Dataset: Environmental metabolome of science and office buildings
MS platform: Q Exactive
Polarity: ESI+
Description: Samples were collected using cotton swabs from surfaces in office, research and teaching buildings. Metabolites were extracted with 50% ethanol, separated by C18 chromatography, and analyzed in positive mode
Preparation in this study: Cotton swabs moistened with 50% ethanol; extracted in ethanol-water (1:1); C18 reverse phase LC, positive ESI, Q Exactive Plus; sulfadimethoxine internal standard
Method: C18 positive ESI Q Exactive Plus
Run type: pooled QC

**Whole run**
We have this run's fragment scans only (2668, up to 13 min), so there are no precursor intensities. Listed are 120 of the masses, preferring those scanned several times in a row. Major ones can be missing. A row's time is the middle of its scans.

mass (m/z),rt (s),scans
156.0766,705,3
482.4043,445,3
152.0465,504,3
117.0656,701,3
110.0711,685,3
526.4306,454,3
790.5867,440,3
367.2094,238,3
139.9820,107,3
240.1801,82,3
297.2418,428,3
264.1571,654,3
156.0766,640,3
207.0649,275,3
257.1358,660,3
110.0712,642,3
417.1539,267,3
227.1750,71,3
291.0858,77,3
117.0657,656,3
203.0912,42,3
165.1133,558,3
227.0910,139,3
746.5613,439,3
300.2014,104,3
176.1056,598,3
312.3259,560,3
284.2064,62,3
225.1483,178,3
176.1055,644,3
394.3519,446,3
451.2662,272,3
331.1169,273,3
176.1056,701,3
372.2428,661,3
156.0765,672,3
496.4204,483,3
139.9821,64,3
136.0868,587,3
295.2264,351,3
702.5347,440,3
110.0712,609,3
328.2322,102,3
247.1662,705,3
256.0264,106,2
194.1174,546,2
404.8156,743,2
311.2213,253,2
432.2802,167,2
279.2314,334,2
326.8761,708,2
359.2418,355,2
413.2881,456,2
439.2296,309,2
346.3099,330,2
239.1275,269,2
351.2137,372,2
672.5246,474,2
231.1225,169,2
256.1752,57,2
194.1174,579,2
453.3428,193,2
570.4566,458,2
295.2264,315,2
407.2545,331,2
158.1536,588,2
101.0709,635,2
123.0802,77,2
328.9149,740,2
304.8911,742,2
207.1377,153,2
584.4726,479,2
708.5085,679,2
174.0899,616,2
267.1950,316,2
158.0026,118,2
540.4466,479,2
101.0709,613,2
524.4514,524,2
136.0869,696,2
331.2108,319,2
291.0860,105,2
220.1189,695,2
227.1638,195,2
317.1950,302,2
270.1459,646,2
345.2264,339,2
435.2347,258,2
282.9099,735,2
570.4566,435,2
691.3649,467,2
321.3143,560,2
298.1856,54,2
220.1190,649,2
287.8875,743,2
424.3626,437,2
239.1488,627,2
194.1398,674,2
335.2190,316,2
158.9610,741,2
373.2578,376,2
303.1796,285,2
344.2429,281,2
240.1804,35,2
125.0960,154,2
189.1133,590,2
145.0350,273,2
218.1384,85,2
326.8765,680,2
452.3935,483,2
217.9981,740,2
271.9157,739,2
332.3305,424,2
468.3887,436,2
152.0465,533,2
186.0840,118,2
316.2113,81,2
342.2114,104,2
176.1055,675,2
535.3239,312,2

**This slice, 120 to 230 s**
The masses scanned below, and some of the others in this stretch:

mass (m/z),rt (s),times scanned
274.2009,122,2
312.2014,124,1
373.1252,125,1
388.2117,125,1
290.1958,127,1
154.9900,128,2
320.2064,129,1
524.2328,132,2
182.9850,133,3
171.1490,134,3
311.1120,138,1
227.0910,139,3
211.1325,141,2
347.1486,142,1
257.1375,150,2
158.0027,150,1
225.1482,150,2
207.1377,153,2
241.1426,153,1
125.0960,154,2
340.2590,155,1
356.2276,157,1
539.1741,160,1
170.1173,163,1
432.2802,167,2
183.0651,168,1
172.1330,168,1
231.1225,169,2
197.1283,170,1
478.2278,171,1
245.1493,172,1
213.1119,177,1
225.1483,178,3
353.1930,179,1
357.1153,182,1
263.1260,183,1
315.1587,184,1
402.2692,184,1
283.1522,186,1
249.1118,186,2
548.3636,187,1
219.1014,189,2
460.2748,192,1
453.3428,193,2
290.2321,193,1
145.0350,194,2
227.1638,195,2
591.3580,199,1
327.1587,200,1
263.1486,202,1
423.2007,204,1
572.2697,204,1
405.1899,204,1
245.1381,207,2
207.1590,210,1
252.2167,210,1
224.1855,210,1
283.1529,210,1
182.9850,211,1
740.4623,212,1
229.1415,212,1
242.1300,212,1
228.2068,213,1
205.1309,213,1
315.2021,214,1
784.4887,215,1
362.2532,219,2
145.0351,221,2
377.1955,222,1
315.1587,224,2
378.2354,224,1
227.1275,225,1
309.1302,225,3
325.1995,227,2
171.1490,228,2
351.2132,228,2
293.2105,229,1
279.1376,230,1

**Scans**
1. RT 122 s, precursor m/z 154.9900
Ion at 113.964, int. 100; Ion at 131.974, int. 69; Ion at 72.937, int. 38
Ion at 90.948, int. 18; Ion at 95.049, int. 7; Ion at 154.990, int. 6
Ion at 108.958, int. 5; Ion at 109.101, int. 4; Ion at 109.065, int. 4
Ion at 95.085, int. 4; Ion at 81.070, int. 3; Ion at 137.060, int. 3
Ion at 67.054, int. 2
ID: Reads as inorganic or metal-containing ion.

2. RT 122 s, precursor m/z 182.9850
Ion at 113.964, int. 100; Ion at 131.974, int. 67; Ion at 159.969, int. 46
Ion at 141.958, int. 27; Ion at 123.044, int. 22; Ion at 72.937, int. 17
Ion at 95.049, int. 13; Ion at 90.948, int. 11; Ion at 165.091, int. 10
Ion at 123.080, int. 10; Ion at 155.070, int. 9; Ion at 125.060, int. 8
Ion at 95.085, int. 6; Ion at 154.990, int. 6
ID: Probably not a sample metabolite as such: iron adduct ion, FeC5H7N2O2+. This scan alone may not settle the call.

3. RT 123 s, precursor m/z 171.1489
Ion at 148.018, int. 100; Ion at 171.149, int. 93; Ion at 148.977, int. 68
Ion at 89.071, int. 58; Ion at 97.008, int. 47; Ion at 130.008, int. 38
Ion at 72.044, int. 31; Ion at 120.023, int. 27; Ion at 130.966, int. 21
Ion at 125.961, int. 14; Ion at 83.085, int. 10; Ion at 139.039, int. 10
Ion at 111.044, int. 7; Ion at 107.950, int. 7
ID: Ion formula probably C9H19N2O+. This scan alone may not settle the call. Some main peaks are unassigned, so the spectrum may be mixed.

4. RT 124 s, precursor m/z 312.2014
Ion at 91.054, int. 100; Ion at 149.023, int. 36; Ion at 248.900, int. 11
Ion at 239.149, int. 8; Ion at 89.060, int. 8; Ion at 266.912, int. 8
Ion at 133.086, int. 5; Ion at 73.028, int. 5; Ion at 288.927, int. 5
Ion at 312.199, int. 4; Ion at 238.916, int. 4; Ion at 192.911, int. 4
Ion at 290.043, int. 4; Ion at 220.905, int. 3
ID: C13H30NO7+; most likely C13H26O7 as [M+NH4]+. No structure assigned. This scan alone may not settle the call.
Peak formulas, by exact mass:
  312.199 = precursor
  239.149 = C10H23O6+
  133.086 = C6H13O3+
  91.054 = C7H7+
  89.060 = C4H9O2+
  73.028 = C3H5O2+

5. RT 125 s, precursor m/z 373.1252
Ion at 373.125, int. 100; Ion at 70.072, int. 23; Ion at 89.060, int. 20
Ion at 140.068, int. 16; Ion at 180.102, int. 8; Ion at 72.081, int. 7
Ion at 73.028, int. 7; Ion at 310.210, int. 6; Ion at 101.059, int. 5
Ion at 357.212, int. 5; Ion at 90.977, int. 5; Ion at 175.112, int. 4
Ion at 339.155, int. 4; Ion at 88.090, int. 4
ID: Fragments with one fitting formula: 101.059 C5H9O2+, 89.060 C4H9O2+, 73.028 C3H5O2+, 72.081 C4H10N+.

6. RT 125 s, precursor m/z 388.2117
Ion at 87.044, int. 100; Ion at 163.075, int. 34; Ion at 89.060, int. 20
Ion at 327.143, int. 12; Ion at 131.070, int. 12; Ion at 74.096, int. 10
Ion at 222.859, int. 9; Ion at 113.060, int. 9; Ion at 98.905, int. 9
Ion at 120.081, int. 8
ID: Ion formula probably C22H30NO5+. This scan alone may not settle the call.
Peak formulas, by exact mass:
  163.075 = C10H11O2+
  131.070 = C6H11O3+
  120.081 = C8H10N+
  113.060 = C6H9O2+
  87.044 = C4H7O2+
  74.096 = C4H12N+

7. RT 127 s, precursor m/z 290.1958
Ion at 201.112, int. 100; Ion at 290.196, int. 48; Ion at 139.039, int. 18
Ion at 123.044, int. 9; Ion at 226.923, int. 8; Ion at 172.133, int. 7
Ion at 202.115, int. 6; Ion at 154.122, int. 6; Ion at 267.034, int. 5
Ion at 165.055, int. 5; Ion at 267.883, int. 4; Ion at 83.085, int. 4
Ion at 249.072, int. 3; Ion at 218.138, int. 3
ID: Ion formula probably C14H28NO5+.
Peak formulas, by exact mass:
  290.196 = precursor
  201.112 = C10H17O4+
  172.133 = C9H18NO2+
  154.122 = C9H16NO+
  139.039 = C7H7O3+
  123.044 = C7H7O2+

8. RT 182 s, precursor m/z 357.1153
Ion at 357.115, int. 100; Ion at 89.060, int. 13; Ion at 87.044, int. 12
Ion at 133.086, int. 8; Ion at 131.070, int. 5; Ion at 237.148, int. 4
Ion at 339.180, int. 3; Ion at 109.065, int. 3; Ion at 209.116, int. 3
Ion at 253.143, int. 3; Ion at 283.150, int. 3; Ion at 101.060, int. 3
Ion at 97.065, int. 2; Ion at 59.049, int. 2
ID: Fragments with one fitting formula: 133.086 C6H13O3+, 131.070 C6H11O3+, 109.065 C7H9O+, 101.060 C5H9O2+, 97.065 C6H9O+, 89.060 C4H9O2+, 87.044 C4H7O2+, 59.049 C3H7O+.

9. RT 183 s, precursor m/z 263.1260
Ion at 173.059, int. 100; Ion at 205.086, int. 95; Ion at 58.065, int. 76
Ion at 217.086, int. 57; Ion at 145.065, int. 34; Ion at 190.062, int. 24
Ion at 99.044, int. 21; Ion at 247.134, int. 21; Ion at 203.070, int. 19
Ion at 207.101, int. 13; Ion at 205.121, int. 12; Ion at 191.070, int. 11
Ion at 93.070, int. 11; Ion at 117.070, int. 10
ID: Fragments with one fitting formula: 117.070 C9H9+, 99.044 C5H7O2+, 93.070 C7H9+, 58.065 C3H8N+.

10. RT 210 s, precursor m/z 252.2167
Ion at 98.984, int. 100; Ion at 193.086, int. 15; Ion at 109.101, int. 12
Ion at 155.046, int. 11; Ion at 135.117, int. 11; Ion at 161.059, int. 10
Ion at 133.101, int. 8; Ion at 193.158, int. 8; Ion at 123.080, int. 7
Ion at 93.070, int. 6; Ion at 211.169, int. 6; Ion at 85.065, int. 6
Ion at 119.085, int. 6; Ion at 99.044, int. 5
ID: Ion formula probably C12H30NO4+. This spectrum alone may not be enough to confirm it. Some main peaks are unassigned, so the spectrum may be mixed.

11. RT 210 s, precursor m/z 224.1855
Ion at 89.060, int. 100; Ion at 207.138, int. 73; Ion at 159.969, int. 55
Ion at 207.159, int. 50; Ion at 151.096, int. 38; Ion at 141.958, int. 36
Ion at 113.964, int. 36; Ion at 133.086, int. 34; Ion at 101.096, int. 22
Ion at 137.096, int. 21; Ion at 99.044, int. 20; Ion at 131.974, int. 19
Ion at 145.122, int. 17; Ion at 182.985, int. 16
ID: [M+NH4]+ of C10H22O4, probably Triethylene glycol monobutyl ether, CCCCOCCOCCOCCO. Some main peaks are unassigned, so the spectrum may be mixed.

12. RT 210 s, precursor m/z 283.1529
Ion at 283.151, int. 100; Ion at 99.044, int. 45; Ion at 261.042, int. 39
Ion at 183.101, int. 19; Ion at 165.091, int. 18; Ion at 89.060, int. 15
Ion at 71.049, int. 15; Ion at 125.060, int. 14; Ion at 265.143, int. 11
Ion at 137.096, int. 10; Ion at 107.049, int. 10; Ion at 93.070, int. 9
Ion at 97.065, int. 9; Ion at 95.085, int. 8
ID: Precursor loses H2O to 265.143, C6H10O4 to 137.096. Fragments with one fitting formula: 137.096 C9H13O+, 125.060 C7H9O2+, 107.049 C7H7O+, 99.044 C5H7O2+, 97.065 C6H9O+, 95.085 C7H11+, 93.070 C7H9+, 89.060 C4H9O2+, 71.049 C4H7O+.

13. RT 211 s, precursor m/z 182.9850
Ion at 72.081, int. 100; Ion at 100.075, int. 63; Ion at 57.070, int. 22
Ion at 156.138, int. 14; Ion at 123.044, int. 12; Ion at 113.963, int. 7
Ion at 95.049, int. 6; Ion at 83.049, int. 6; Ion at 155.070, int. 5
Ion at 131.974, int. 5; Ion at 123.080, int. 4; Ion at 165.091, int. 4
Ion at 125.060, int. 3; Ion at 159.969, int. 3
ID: Probably not a sample metabolite as such: iron adduct ion, FeC5H7N2O2+. This scan alone may not settle the call.

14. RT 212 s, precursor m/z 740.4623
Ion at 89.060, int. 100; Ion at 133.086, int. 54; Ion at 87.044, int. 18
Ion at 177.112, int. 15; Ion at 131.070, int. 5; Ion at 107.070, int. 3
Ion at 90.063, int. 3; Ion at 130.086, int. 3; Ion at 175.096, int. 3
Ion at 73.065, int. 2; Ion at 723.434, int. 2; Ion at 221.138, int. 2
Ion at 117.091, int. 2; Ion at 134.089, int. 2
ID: [M+NH4]+ of C32H66O17, probably HO-PEG16-OH, OCCOCCOCCOCCOCCOCCOCCOCCOCCOCCOCCOCCOCCOCCOCCOCCO.
Peak formulas, by exact mass:
  177.112 = C8H17O4+
  133.086 = C6H13O3+
  131.070 = C6H11O3+
  89.060 = C4H9O2+
  87.044 = C4H7O2+
Structure candidates for C32H66O17 [M+NH4]+, most likely first:
  HO-PEG16-OH, OCCOCCOCCOCCOCCOCCOCCOCCOCCOCCOCCOCCOCCOCCOCCOCCO (84%)
  not listed (16%)

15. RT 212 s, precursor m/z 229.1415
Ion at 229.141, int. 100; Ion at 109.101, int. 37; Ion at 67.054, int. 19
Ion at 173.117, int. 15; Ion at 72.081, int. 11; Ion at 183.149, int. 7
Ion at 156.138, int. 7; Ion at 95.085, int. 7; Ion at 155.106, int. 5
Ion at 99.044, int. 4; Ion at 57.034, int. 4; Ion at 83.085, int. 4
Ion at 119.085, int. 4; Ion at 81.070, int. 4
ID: Fragments with one fitting formula: 173.117 C9H17O3+, 156.138 C9H18NO+, 155.106 C9H15O2+, 109.101 C8H13+, 99.044 C5H7O2+, 95.085 C7H11+, 83.085 C6H11+, 81.070 C6H9+, 72.081 C4H10N+, 67.054 C5H7+.

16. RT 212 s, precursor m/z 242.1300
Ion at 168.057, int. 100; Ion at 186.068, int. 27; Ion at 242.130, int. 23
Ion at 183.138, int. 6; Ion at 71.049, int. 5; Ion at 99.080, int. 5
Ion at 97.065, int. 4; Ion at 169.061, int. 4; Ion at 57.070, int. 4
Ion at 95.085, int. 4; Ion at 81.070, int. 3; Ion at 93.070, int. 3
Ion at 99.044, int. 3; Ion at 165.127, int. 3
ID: [M+H]+ of C13H20ClNO, probably threo-Dihydrobupropion, CC(NC(C)(C)C)C(O)c1cccc(Cl)c1. Likely class: Benzene and substituted derivatives.
Peak formulas, by exact mass:
  242.130 = precursor
  186.068 = C9H13ClNO+
  168.057 = C9H11ClN+
  99.080 = C6H11O+
  97.065 = C6H9O+
  71.049 = C4H7O+
  57.070 = C4H9+
Structure candidates for C13H20ClNO [M+H]+, most likely first:
  threo-Dihydrobupropion, CC(NC(C)(C)C)C(O)c1cccc(Cl)c1 (80%)
  CC(NC(C)(C)C)C(O)c1ccccc1Cl (in silico) (3%)
  not listed (17%)

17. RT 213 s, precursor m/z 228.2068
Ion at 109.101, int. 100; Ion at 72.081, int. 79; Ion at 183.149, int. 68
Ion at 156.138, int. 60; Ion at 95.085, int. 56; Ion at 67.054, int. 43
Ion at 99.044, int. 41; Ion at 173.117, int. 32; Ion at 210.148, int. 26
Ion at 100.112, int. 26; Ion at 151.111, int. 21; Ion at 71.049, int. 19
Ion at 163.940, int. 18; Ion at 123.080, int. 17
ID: Ion formula probably C12H26N3O+. This spectrum alone may not be enough to confirm it.
Peak formulas, by exact mass:
  183.149 = C10H19N2O+
  156.138 = C9H18NO+
  123.080 = C8H11O+
  109.101 = C8H13+
  100.112 = C6H14N+
  95.085 = C7H11+
  72.081 = C4H10N+
  71.049 = C4H7O+
  67.054 = C5H7+

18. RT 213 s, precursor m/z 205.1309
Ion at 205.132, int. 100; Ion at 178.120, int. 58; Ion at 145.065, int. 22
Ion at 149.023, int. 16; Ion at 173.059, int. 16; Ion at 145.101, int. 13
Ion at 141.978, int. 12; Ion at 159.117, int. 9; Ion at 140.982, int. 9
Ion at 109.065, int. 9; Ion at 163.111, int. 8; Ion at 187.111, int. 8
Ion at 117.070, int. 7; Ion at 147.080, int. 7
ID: Ion formula probably C10H18N2NaO+. This scan alone may not settle the call.

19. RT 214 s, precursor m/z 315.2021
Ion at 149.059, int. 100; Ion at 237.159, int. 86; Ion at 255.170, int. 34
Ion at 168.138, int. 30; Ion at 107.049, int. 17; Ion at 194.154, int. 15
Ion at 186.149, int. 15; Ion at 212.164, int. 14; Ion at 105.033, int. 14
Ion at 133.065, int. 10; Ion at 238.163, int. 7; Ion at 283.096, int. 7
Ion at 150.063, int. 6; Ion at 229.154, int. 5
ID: Tentative formulas, best first: C14H27N4O4+ 0.40. Fragments with one fitting formula: 168.138 C10H18NO+, 107.049 C7H7O+.

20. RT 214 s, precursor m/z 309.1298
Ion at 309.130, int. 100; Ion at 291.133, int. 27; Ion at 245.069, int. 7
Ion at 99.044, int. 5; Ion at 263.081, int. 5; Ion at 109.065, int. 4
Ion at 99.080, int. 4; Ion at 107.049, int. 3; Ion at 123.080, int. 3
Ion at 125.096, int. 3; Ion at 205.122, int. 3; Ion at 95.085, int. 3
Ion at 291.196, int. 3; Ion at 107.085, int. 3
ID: Ion formula probably C14H22NaO6+. May be an in-source fragment.

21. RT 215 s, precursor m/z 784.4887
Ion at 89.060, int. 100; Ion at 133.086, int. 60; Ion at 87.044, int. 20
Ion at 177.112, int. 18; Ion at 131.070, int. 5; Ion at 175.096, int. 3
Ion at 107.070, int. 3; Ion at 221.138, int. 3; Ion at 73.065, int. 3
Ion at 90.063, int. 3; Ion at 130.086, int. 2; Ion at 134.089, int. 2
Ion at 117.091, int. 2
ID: [M+NH4]+ of C34H70O18, probably HO-PEG17-OH, OCCOCCOCCOCCOCCOCCOCCOCCOCCOCCOCCOCCOCCOCCOCCOCCOCCO.
Peak formulas, by exact mass:
  177.112 = C8H17O4+
  133.086 = C6H13O3+
  131.070 = C6H11O3+
  89.060 = C4H9O2+
  87.044 = C4H7O2+
Structure candidates for C34H70O18 [M+NH4]+, most likely first:
  HO-PEG17-OH, OCCOCCOCCOCCOCCOCCOCCOCCOCCOCCOCCOCCOCCOCCOCCOCCOCCO (87%)
  not listed (13%)

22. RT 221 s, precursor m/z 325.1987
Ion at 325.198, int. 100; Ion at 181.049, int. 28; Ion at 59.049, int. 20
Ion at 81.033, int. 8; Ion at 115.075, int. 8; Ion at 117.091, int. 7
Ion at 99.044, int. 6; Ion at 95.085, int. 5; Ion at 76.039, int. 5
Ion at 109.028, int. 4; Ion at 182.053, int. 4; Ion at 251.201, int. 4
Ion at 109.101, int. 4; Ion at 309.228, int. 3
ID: Ion formula probably C16H30NaO5+. Another ion of the same compound would help confirm this.
Peak formulas, by exact mass:
  325.198 = precursor
  251.201 = C16H27O2+
  117.091 = C6H13O2+
  115.075 = C6H11O2+
  109.101 = C8H13+
  109.028 = C6H5O2+
  99.044 = C5H7O2+
  95.085 = C7H11+
  81.033 = C5H5O+
  59.049 = C3H7O+

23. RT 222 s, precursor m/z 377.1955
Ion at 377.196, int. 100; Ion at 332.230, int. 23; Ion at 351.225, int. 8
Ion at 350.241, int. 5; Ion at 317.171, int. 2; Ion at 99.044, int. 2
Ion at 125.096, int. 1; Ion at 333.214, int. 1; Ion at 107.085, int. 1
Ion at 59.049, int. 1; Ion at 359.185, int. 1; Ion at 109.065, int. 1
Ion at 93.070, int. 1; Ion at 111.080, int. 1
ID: Ion formula probably C21H29O6+. This scan alone may not settle the call.

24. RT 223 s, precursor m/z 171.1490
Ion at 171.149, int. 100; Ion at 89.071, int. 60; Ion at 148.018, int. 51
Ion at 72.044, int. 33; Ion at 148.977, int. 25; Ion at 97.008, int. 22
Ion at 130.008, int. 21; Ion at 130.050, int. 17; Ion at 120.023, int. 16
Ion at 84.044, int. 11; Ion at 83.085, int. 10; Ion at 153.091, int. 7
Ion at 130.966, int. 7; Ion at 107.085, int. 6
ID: C9H19N2O+; most likely C9H18N2O as [M+H]+. No structure assigned.

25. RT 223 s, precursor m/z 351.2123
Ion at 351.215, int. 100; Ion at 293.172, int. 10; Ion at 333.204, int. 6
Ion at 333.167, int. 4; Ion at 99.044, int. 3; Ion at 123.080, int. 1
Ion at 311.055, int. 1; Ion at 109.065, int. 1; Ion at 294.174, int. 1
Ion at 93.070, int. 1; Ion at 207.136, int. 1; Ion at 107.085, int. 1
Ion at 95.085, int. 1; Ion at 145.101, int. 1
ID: Ion formula probably C18H32NaO5+.
Peak formulas, by exact mass:
  351.215 = precursor
  333.204 = C18H30NaO4+
  293.172 = C15H26NaO4+
  207.136 = C11H20NaO2+
  145.101 = C11H13+
  123.080 = C8H11O+
  109.065 = C7H9O+
  107.085 = C8H11+
  99.044 = C5H7O2+
  95.085 = C7H11+
  93.070 = C7H9+

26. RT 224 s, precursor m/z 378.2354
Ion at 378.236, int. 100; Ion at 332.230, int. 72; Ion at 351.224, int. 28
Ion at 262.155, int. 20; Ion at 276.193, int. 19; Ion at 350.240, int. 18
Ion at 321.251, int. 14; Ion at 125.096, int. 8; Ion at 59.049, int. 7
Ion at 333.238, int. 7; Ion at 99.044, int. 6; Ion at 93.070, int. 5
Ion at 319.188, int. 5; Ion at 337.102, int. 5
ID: Ion formula probably C18H33N3NaO4+. Another ion of the same compound would help confirm this.
Peak formulas, by exact mass:
  378.236 = precursor
  351.224 = C17H32N2NaO4+
  350.240 = C17H33N3NaO3+
  332.230 = C17H31N3NaO2+
  319.188 = C17H28NaO4+
  276.193 = C15H27NNaO2+
  125.096 = C8H13O+
  99.044 = C5H7O2+
  93.070 = C7H9+
  59.049 = C3H7O+

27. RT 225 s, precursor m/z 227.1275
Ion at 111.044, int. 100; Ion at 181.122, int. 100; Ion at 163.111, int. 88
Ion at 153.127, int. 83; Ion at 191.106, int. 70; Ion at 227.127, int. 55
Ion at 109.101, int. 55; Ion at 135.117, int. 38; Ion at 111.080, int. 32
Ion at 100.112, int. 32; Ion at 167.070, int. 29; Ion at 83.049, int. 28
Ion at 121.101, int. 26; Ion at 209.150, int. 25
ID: C12H19O4+; most likely C12H18O4 as [M+H]+. No structure assigned.
Peak formulas, by exact mass:
  227.127 = precursor
  191.106 = C12H15O2+
  181.122 = C11H17O2+
  167.070 = C9H11O3+
  163.111 = C11H15O+
  153.127 = C10H17O+
  135.117 = C10H15+
  121.101 = C9H13+
  111.080 = C7H11O+
  111.044 = C6H7O2+
  109.101 = C8H13+
  83.049 = C5H7O+

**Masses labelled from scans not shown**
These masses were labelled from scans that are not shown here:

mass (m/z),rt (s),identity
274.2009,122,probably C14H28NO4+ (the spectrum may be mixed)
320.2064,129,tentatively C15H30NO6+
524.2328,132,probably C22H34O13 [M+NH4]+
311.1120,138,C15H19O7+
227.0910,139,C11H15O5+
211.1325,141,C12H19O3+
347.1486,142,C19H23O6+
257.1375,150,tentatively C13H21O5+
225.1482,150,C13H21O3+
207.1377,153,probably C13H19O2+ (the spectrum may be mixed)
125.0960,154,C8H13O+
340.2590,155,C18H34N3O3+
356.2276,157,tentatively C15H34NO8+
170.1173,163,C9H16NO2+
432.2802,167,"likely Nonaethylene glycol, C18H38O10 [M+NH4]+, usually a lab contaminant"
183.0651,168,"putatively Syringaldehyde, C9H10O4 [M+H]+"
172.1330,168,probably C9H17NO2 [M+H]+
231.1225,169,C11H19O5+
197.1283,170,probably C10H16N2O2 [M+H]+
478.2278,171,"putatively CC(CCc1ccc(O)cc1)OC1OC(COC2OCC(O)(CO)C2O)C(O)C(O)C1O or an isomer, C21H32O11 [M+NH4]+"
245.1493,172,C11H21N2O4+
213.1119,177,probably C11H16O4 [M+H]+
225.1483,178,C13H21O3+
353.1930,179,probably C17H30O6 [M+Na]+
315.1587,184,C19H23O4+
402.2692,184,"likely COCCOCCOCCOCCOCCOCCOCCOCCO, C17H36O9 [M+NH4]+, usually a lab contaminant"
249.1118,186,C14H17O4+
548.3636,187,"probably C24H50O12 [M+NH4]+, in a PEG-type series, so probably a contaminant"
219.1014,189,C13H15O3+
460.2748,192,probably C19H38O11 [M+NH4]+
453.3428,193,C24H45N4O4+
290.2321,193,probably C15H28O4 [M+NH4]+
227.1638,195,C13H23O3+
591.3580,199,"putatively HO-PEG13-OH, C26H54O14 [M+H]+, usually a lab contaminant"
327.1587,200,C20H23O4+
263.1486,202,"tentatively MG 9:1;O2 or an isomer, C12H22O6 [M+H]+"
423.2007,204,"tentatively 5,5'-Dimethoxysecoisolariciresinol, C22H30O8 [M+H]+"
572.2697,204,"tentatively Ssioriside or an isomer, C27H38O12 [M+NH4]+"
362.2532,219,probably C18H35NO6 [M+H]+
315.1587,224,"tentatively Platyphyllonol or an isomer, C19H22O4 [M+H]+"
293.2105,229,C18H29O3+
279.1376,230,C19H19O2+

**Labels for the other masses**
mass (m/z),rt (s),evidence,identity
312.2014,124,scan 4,probably C13H26O7 [M+NH4]+
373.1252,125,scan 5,unlabelled
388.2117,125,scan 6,tentatively C22H30NO5+
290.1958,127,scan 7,tentatively C14H28NO5+
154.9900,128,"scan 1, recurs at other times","probably an inorganic or metal-containing ion (perhaps background, or a peak's tail)"
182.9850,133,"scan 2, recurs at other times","probably an iron adduct ion (perhaps background, or a peak's tail)"
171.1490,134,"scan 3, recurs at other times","tentatively C9H19N2O+ (the spectrum may be mixed) (perhaps background, or a peak's tail)"
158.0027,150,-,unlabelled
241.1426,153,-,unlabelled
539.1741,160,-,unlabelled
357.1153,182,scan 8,unlabelled
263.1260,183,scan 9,unlabelled
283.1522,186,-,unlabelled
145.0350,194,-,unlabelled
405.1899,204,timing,"probably [M+H-H2O]+ of the molecule that gives 423.2007 (tentatively 5,5'-Dimethoxysecoisolariciresinol)"
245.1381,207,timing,probably [M+H-H2O]+ of the molecule that gives 263.1486 (tentatively MG 9:1;O2 or an isomer)
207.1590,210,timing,"probably [M+H]+ of the molecule that gives 224.1855 (likely Triethylene glycol monobutyl ether), usually a lab contaminant"
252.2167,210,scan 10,tentatively C12H30NO4+ (the spectrum may be mixed)
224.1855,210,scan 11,"likely Triethylene glycol monobutyl ether, C10H22O4 [M+NH4]+ (the spectrum may be mixed), usually a lab contaminant"
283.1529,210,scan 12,unlabelled
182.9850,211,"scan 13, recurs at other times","probably an iron adduct ion (perhaps background, or a peak's tail)"
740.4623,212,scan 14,"likely HO-PEG16-OH, C32H66O17 [M+NH4]+, usually a lab contaminant"
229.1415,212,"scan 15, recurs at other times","unlabelled (perhaps background, or a peak's tail)"
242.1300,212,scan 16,"likely threo-Dihydrobupropion, C13H20ClNO [M+H]+"
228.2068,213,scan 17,tentatively C12H26N3O+
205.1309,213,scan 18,tentatively C10H18N2NaO+
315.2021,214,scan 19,unlabelled
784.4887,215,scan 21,"likely HO-PEG17-OH, C34H70O18 [M+NH4]+, usually a lab contaminant"
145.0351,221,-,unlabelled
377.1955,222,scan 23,tentatively C21H29O6+
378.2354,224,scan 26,tentatively C18H33N3NaO4+
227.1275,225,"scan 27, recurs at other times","probably C12H18O4 [M+H]+ (perhaps background, or a peak's tail)"
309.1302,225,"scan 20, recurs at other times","tentatively C14H22NaO6+ (perhaps background, or a peak's tail)"
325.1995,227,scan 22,tentatively C16H30NaO5+
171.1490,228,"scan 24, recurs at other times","probably C9H18N2O [M+H]+ (perhaps background, or a peak's tail)"
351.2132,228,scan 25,tentatively C18H32NaO5+

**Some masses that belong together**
- At 202 s, 2 masses probably come from one molecule, tentatively MG 9:1;O2 or an isomer (C12H22O6): 263.1486 [M+H]+ and 245.1381 [M+H-H2O]+.
- At 204 s, 2 masses probably come from one molecule, tentatively 5,5'-Dimethoxysecoisolariciresinol (C22H30O8): 423.2007 [M+H]+ and 405.1899 [M+H-H2O]+.
- At 210 s, 2 masses probably come from one molecule, likely Triethylene glycol monobutyl ether (C10H22O4), usually a lab contaminant: 224.1855 [M+NH4]+ and 207.1590 [M+H]+.